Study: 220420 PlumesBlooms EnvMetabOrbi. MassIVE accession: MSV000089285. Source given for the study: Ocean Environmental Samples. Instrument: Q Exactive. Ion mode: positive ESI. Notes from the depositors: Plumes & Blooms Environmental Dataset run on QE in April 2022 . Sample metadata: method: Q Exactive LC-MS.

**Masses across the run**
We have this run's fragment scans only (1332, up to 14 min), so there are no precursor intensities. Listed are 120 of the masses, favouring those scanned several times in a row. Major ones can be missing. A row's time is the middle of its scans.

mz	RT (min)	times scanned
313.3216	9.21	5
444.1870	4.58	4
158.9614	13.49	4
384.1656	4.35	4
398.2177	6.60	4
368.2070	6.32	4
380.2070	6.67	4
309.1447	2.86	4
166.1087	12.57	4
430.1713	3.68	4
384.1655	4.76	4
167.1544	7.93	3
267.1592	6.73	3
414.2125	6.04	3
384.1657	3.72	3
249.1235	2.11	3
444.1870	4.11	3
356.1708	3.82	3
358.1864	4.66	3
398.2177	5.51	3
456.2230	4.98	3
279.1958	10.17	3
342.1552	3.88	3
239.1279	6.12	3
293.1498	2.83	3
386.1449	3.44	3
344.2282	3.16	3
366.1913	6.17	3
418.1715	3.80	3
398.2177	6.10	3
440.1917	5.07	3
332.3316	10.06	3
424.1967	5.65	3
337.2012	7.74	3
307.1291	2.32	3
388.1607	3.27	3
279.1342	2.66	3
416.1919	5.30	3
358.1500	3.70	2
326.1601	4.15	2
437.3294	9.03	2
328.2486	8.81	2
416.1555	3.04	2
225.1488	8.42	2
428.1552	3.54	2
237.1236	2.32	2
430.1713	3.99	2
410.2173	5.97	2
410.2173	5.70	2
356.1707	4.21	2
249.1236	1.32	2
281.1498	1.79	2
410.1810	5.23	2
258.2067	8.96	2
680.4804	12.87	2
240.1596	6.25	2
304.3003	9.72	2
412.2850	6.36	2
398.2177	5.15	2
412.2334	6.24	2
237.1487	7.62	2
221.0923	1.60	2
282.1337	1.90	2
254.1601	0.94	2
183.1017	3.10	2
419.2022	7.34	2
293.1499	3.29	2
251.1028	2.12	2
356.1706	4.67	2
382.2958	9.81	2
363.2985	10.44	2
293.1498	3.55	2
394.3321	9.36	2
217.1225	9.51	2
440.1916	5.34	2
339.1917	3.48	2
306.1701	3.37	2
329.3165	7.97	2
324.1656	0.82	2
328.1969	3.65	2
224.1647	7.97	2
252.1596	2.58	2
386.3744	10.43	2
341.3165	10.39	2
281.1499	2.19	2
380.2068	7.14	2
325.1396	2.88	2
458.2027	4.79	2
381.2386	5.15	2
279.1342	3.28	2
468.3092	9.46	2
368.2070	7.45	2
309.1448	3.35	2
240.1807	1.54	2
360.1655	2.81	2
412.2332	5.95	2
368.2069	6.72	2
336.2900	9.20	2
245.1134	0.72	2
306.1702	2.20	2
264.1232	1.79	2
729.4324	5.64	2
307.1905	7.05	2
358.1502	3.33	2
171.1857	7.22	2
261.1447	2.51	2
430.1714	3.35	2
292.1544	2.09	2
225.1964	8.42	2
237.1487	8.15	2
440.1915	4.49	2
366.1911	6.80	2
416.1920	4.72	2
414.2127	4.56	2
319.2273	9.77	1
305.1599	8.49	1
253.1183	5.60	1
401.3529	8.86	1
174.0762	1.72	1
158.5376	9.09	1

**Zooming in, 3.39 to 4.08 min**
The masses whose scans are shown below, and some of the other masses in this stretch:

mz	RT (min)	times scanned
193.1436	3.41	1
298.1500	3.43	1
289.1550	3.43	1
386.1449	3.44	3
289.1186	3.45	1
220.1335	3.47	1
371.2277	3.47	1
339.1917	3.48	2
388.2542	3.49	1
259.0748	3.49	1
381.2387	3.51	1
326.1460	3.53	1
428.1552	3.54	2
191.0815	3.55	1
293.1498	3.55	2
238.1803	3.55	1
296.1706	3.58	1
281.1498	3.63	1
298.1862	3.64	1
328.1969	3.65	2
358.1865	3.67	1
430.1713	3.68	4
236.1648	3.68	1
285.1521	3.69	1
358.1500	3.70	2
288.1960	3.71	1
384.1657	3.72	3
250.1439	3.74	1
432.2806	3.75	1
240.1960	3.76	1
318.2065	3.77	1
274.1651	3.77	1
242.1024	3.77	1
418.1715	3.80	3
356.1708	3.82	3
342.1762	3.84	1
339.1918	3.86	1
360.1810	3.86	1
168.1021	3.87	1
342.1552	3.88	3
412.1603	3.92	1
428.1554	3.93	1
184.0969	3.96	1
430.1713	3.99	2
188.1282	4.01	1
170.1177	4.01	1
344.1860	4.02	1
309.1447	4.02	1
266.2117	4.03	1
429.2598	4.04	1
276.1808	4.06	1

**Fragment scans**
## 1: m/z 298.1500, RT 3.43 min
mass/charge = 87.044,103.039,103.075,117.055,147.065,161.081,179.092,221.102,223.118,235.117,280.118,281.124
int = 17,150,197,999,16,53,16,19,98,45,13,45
The ion is C11H24NO8+. Confidence 1.00. Class: Carboxylic acids and derivatives.
Assigned peaks:
  m/z 103.039 C4H7O3+
  m/z 103.075 C5H11O2+
  m/z 117.055 C5H9O3+
  m/z 161.081 C7H13O4+
  m/z 223.118 C9H19O6+
  m/z 235.117 C10H19O6+
  m/z 281.124 C11H21O8+

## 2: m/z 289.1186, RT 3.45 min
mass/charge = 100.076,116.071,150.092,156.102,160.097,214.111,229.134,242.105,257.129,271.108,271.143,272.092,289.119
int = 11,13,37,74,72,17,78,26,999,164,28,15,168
C15H17N2O4+ fits the precursor's mass; [M+H]+ of C15H16N2O4. Structure not assigned.
Assigned peaks:
  m/z 271.108 C15H15N2O3+
  m/z 289.119 C15H17N2O4+ (precursor)

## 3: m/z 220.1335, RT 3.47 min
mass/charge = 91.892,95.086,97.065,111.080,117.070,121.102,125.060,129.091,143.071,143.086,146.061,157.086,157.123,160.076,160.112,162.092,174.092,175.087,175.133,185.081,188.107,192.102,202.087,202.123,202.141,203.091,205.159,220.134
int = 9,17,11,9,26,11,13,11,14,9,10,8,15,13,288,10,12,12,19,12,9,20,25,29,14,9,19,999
The ion is C13H18NO2+. Confidence 0.99.
Ranked candidates for C13H17NO2 [M+H]+:
  methyl (2S,5R)-5-benzylpyrrolidine-2-carboxylate, COC(=O)C1CCC(Cc2ccccc2)N1, p=0.29
  methyl 6-phenylpiperidine-2-carboxylate, COC(=O)C1CCCC(c2ccccc2)N1, p=0.03
  none of these, p=0.68
Assigned peaks:
  m/z 95.086 C7H11+
  m/z 117.070 C9H9+
  m/z 125.060 C7H9O2+
  m/z 160.076 C10H10NO+
  m/z 160.112 C11H14N+
  m/z 174.092 C11H12NO+
  m/z 192.102 C11H14NO2+
  m/z 202.123 C13H16NO+
  m/z 220.134 C13H18NO2+ (precursor)

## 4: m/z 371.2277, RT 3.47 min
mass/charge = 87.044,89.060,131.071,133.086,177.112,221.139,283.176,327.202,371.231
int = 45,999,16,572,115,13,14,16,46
The ion is C16H35O9+. Confidence 0.99. Class: Organooxygen compounds.
Assigned peaks:
  m/z 87.044 C4H7O2+
  m/z 89.060 C4H9O2+
  m/z 133.086 C6H13O3+
  m/z 177.112 C8H17O4+
  m/z 371.231 C16H35O9+ (precursor)

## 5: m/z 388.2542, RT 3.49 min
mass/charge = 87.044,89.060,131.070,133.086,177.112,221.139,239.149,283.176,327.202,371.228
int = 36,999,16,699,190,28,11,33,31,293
Octaethylene glycol, OCCOCCOCCOCCOCCOCCOCCOCCO; C16H34O9, [M+NH4]+. No standard was run. Confidence 0.92. Class: Organooxygen compounds.
Ranked candidates for C16H34O9 [M+NH4]+:
  Octaethylene glycol, OCCOCCOCCOCCOCCOCCOCCOCCO, p=0.92
  none of these, p=0.08
Assigned peaks:
  m/z 89.060 C4H9O2+
  m/z 133.086 C6H13O3+
  m/z 177.112 C8H17O4+
  m/z 371.228 C16H35O9+

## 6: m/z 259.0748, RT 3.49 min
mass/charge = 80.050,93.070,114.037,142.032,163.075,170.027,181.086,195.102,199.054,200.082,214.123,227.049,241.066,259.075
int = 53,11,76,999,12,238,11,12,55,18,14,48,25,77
C10H15N2O4S+; most likely C10H14N2O4S as [M+H]+. No structure assigned. Confidence 0.98. Class: Carboxylic acids and derivatives.
Assigned peaks:
  m/z 80.050 C5H6N+
  m/z 114.037 C5H8NS+
  m/z 142.032 C6H8NOS+
  m/z 170.027 C7H8NO2S+
  m/z 199.054 C8H11N2O2S+
  m/z 227.049 C9H11N2O3S+
  m/z 259.075 C10H15N2O4S+ (precursor)

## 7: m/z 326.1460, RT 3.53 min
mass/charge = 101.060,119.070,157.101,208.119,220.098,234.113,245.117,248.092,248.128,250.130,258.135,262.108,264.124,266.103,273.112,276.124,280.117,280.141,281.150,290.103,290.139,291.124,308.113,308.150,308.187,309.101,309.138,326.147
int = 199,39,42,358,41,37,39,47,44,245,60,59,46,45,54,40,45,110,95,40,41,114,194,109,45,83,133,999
Losses from the precursor: CH2O2 to 280.141. Small ions: 157.101 C12H13+, 119.070 C5H11O3+, 101.060 C5H9O2+.

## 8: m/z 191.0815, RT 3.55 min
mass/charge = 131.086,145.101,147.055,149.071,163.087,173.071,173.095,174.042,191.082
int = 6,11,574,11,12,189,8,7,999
The ion is C10H11N2O2+. Confidence 1.00.
Ranked candidates for C10H10N2O2 [M+H]+:
  3-(2-Hydroxyethyl)quinazolin-4(3H)-one, O=c1c2ccccc2ncn1CCO, p=0.10
  none of these, p=0.90
Assigned peaks:
  m/z 147.055 C8H7N2O+
  m/z 173.071 C10H9N2O+
  m/z 191.082 C10H11N2O2+ (precursor)

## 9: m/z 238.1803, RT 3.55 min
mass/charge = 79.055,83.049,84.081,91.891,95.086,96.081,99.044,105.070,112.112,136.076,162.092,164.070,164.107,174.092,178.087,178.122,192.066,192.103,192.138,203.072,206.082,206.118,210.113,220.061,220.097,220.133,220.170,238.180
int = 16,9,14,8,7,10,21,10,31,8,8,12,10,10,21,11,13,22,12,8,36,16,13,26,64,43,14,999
Best ion formula, uncertain: C14H24NO2+.

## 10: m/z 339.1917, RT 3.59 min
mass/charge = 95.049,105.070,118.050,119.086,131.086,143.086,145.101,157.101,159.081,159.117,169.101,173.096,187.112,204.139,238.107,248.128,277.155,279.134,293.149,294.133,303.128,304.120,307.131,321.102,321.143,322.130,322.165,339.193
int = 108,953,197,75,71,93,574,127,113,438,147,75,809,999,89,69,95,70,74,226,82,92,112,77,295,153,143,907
Best ion formula, uncertain: C17H27N2O5+. This scan alone may not settle the call. Confidence 0.75.
Assigned peaks:
  m/z 95.049 C6H7O+
  m/z 105.070 C8H9+
  m/z 118.050 C4H8NO3+
  m/z 119.086 C9H11+
  m/z 131.086 C10H11+
  m/z 143.086 C11H11+
  m/z 145.101 C11H13+
  m/z 157.101 C12H13+
  m/z 159.081 C11H11O+
  m/z 159.117 C12H15+
  m/z 169.101 C13H13+
  m/z 173.096 C12H13O+
  m/z 187.112 C13H15O+
  m/z 204.139 C13H18NO+
  m/z 238.107 C12H16NO4+
  m/z 248.128 C14H18NO3+
  m/z 277.155 C15H21N2O3+
  m/z 279.134 C14H19N2O4+
  m/z 322.165 C17H24NO5+
  m/z 339.193 C17H27N2O5+ (precursor)

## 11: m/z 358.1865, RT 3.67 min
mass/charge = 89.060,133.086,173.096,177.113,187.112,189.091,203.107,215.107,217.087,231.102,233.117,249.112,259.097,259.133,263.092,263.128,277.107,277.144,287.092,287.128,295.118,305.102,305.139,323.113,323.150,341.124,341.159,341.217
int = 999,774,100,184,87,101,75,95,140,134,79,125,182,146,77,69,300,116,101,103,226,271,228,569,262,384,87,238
C17H28NO7+; most likely C17H24O7 as [M+NH4]+. No structure assigned. Confidence 0.98.
Assigned peaks:
  m/z 89.060 C4H9O2+
  m/z 133.086 C6H13O3+
  m/z 173.096 C12H13O+
  m/z 177.113 C8H17O4+
  m/z 187.112 C13H15O+
  m/z 189.091 C12H13O2+
  m/z 215.107 C14H15O2+
  m/z 231.102 C14H15O3+
  m/z 233.117 C14H17O3+
  m/z 249.112 C14H17O4+
  m/z 259.097 C15H15O4+
  m/z 259.133 C16H19O3+
  m/z 263.092 C14H15O5+
  m/z 263.128 C15H19O4+
  m/z 277.107 C15H17O5+
  m/z 277.144 C16H21O4+
  m/z 287.128 C17H19O4+
  m/z 295.118 C15H19O6+
  m/z 305.139 C17H21O5+
  m/z 323.150 C17H23O6+

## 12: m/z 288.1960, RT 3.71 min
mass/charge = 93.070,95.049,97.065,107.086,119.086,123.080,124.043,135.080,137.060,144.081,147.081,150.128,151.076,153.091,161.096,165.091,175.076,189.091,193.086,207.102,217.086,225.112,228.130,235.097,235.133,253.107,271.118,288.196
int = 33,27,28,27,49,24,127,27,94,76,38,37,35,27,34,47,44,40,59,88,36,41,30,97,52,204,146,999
Best ion formula, uncertain: C18H26NO2+. This spectrum alone may not be enough to confirm it.

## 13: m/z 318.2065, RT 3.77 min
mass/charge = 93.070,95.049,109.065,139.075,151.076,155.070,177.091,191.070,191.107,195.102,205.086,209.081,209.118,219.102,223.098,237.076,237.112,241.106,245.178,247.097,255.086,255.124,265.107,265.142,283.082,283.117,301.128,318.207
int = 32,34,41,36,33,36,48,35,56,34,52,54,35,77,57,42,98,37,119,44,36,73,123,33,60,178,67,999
The ion is C19H28NO3+. This scan alone may not settle the call. Confidence 0.92.
Assigned peaks:
  m/z 93.070 C7H9+
  m/z 95.049 C6H7O+
  m/z 109.065 C7H9O+
  m/z 139.075 C8H11O2+
  m/z 151.076 C9H11O2+
  m/z 155.070 C8H11O3+
  m/z 177.091 C11H13O2+
  m/z 191.070 C11H11O3+
  m/z 191.107 C12H15O2+
  m/z 195.102 C11H15O3+
  m/z 205.086 C12H13O3+
  m/z 209.118 C12H17O3+
  m/z 219.102 C13H15O3+
  m/z 245.178 C16H23NO+•
  m/z 318.207 C19H28NO3+ (precursor)

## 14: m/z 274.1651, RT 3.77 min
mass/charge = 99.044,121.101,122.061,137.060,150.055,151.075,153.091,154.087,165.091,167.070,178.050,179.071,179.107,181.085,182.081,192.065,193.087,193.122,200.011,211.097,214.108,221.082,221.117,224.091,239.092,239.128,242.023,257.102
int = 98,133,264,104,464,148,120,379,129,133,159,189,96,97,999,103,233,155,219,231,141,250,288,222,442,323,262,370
Best ion formula, uncertain: C13H24NO5+.

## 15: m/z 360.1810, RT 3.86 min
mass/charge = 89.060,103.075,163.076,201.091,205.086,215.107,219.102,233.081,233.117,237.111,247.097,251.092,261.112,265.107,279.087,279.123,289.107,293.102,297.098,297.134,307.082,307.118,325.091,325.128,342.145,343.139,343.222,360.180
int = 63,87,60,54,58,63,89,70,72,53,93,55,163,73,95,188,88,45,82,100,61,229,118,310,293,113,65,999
Small ions: 103.075 C5H11O2+, 89.060 C4H9O2+.

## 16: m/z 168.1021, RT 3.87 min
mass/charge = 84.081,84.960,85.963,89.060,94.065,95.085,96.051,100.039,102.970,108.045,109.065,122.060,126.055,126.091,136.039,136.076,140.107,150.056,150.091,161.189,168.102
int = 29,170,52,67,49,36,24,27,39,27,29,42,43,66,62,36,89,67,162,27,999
C9H14NO2+; most likely C9H13NO2 as [M+H]+. No structure assigned. Confidence 0.80.
Assigned peaks:
  m/z 84.081 C5H10N+
  m/z 94.065 C6H8N+
  m/z 95.085 C7H11+
  m/z 100.039 C4H6NO2+
  m/z 108.045 C6H6NO+
  m/z 109.065 C7H9O+
  m/z 122.060 C7H8NO+
  m/z 126.055 C6H8NO2+
  m/z 126.091 C7H12NO+
  m/z 136.076 C8H10NO+
  m/z 140.107 C8H14NO+
  m/z 150.091 C9H12NO+
  m/z 168.102 C9H14NO2+ (precursor)

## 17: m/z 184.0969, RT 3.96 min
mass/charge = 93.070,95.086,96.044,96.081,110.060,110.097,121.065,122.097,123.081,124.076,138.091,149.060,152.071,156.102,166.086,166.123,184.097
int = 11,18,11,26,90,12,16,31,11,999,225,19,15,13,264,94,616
The ion is C9H14NO3+. Confidence 1.00.
Assigned peaks:
  m/z 110.060 C6H8NO+
  m/z 124.076 C7H10NO+
  m/z 138.091 C8H12NO+
  m/z 166.086 C9H12NO2+
  m/z 184.097 C9H14NO3+ (precursor)

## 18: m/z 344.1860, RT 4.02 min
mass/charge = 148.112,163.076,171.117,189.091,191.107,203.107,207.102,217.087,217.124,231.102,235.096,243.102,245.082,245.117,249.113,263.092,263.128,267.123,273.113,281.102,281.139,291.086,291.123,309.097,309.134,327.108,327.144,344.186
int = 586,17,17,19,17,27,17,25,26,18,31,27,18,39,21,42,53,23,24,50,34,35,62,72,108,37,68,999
Best ion formula, uncertain: C20H26NO4+. Confidence 0.85.
Assigned peaks:
  m/z 148.112 C10H14N+
  m/z 203.107 C13H15O2+
  m/z 217.087 C13H13O3+
  m/z 235.096 C13H15O4+
  m/z 243.102 C15H15O3+
  m/z 245.117 C15H17O3+
  m/z 263.128 C15H19O4+
  m/z 273.113 C16H17O4+
  m/z 344.186 C20H26NO4+ (precursor)

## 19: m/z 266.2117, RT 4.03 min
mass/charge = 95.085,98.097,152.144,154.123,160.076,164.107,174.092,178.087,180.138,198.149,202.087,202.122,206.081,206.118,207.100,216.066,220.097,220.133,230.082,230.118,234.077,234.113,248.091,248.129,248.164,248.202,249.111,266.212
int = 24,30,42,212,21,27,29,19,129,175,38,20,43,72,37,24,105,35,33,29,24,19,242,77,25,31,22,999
The ion is C16H28NO2+.

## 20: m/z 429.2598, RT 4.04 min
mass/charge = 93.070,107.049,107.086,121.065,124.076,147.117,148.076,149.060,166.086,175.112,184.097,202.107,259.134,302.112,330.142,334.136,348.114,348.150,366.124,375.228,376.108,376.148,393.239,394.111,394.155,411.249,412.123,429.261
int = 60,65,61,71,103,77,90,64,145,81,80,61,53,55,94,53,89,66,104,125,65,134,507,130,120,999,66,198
C21H37N2O7+; most likely C21H36N2O7 as [M+H]+. No structure assigned. Confidence 0.85.
Assigned peaks:
  m/z 93.070 C7H9+
  m/z 107.049 C7H7O+
  m/z 107.086 C8H11+
  m/z 121.065 C8H9O+
  m/z 124.076 C7H10NO+
  m/z 147.117 C11H15+
  m/z 148.076 C9H10NO+
  m/z 149.060 C9H9O2+
  m/z 166.086 C9H12NO2+
  m/z 175.112 C12H15O+
  m/z 184.097 C9H14NO3+
  m/z 202.107 C9H16NO4+
  m/z 375.228 C21H31N2O4+
  m/z 393.239 C21H33N2O5+
  m/z 411.249 C21H35N2O6+
  m/z 429.261 C21H37N2O7+ (precursor)

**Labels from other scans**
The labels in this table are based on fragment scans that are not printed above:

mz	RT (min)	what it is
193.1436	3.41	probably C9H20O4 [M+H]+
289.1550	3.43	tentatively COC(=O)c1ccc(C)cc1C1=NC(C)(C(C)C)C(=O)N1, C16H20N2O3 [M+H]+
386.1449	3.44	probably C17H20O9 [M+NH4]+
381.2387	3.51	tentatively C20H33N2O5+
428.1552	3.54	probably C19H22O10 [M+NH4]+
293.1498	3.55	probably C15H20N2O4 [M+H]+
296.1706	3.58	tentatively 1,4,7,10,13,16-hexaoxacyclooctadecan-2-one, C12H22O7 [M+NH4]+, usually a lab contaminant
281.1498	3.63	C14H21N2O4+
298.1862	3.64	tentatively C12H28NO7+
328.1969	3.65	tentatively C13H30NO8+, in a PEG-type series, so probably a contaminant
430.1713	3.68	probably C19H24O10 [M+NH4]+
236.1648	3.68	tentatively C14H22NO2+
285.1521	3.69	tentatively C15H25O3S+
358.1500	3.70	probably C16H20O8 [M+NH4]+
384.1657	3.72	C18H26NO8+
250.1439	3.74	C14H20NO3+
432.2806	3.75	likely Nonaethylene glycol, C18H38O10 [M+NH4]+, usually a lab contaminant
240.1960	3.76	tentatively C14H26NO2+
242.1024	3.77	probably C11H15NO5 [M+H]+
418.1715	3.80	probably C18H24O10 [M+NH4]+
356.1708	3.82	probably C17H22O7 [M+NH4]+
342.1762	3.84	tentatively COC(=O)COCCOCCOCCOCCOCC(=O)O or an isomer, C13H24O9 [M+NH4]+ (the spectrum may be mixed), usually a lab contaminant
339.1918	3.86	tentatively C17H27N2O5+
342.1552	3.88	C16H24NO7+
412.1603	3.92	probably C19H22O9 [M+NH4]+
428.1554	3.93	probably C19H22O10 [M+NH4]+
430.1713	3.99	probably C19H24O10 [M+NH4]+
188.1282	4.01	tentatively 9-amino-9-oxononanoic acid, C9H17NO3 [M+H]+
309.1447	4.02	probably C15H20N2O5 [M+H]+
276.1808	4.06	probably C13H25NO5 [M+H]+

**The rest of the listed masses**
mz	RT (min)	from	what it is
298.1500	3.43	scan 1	C11H24NO8+
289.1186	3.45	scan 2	probably C15H16N2O4 [M+H]+
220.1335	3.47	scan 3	C13H18NO2+
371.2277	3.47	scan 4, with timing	probably [M+H]+ of the molecule that gives 388.2542 (Octaethylene glycol), usually a lab contaminant
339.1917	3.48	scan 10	tentatively C17H27N2O5+
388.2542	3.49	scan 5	Octaethylene glycol, C16H34O9 [M+NH4]+, usually a lab contaminant
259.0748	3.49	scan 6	probably C10H14N2O4S [M+H]+
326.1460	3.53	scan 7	no label
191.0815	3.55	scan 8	C10H11N2O2+
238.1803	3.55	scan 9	tentatively C14H24NO2+
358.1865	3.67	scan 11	probably C17H24O7 [M+NH4]+
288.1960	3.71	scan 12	tentatively C18H26NO2+
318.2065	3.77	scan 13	probably C19H28NO3+
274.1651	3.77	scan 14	tentatively C13H24NO5+
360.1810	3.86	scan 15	no label
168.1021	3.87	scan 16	probably C9H13NO2 [M+H]+
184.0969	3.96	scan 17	C9H14NO3+
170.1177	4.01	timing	probably [M+H-H2O]+ of the molecule that gives 188.1282 (tentatively 9-amino-9-oxononanoic acid)
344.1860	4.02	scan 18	tentatively C20H26NO4+
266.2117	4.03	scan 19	probably C16H28NO2+
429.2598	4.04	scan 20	probably C21H36N2O7 [M+H]+

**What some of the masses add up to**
- At 3.49 min, 2 masses probably come from one molecule, Octaethylene glycol (C16H34O9), usually a lab contaminant: 388.2542 [M+NH4]+ and 371.2277 [M+H]+.
- At 4.01 min, 2 masses probably come from one molecule, tentatively 9-amino-9-oxononanoic acid (C9H17NO3): 188.1282 [M+H]+ and 170.1177 [M+H-H2O]+.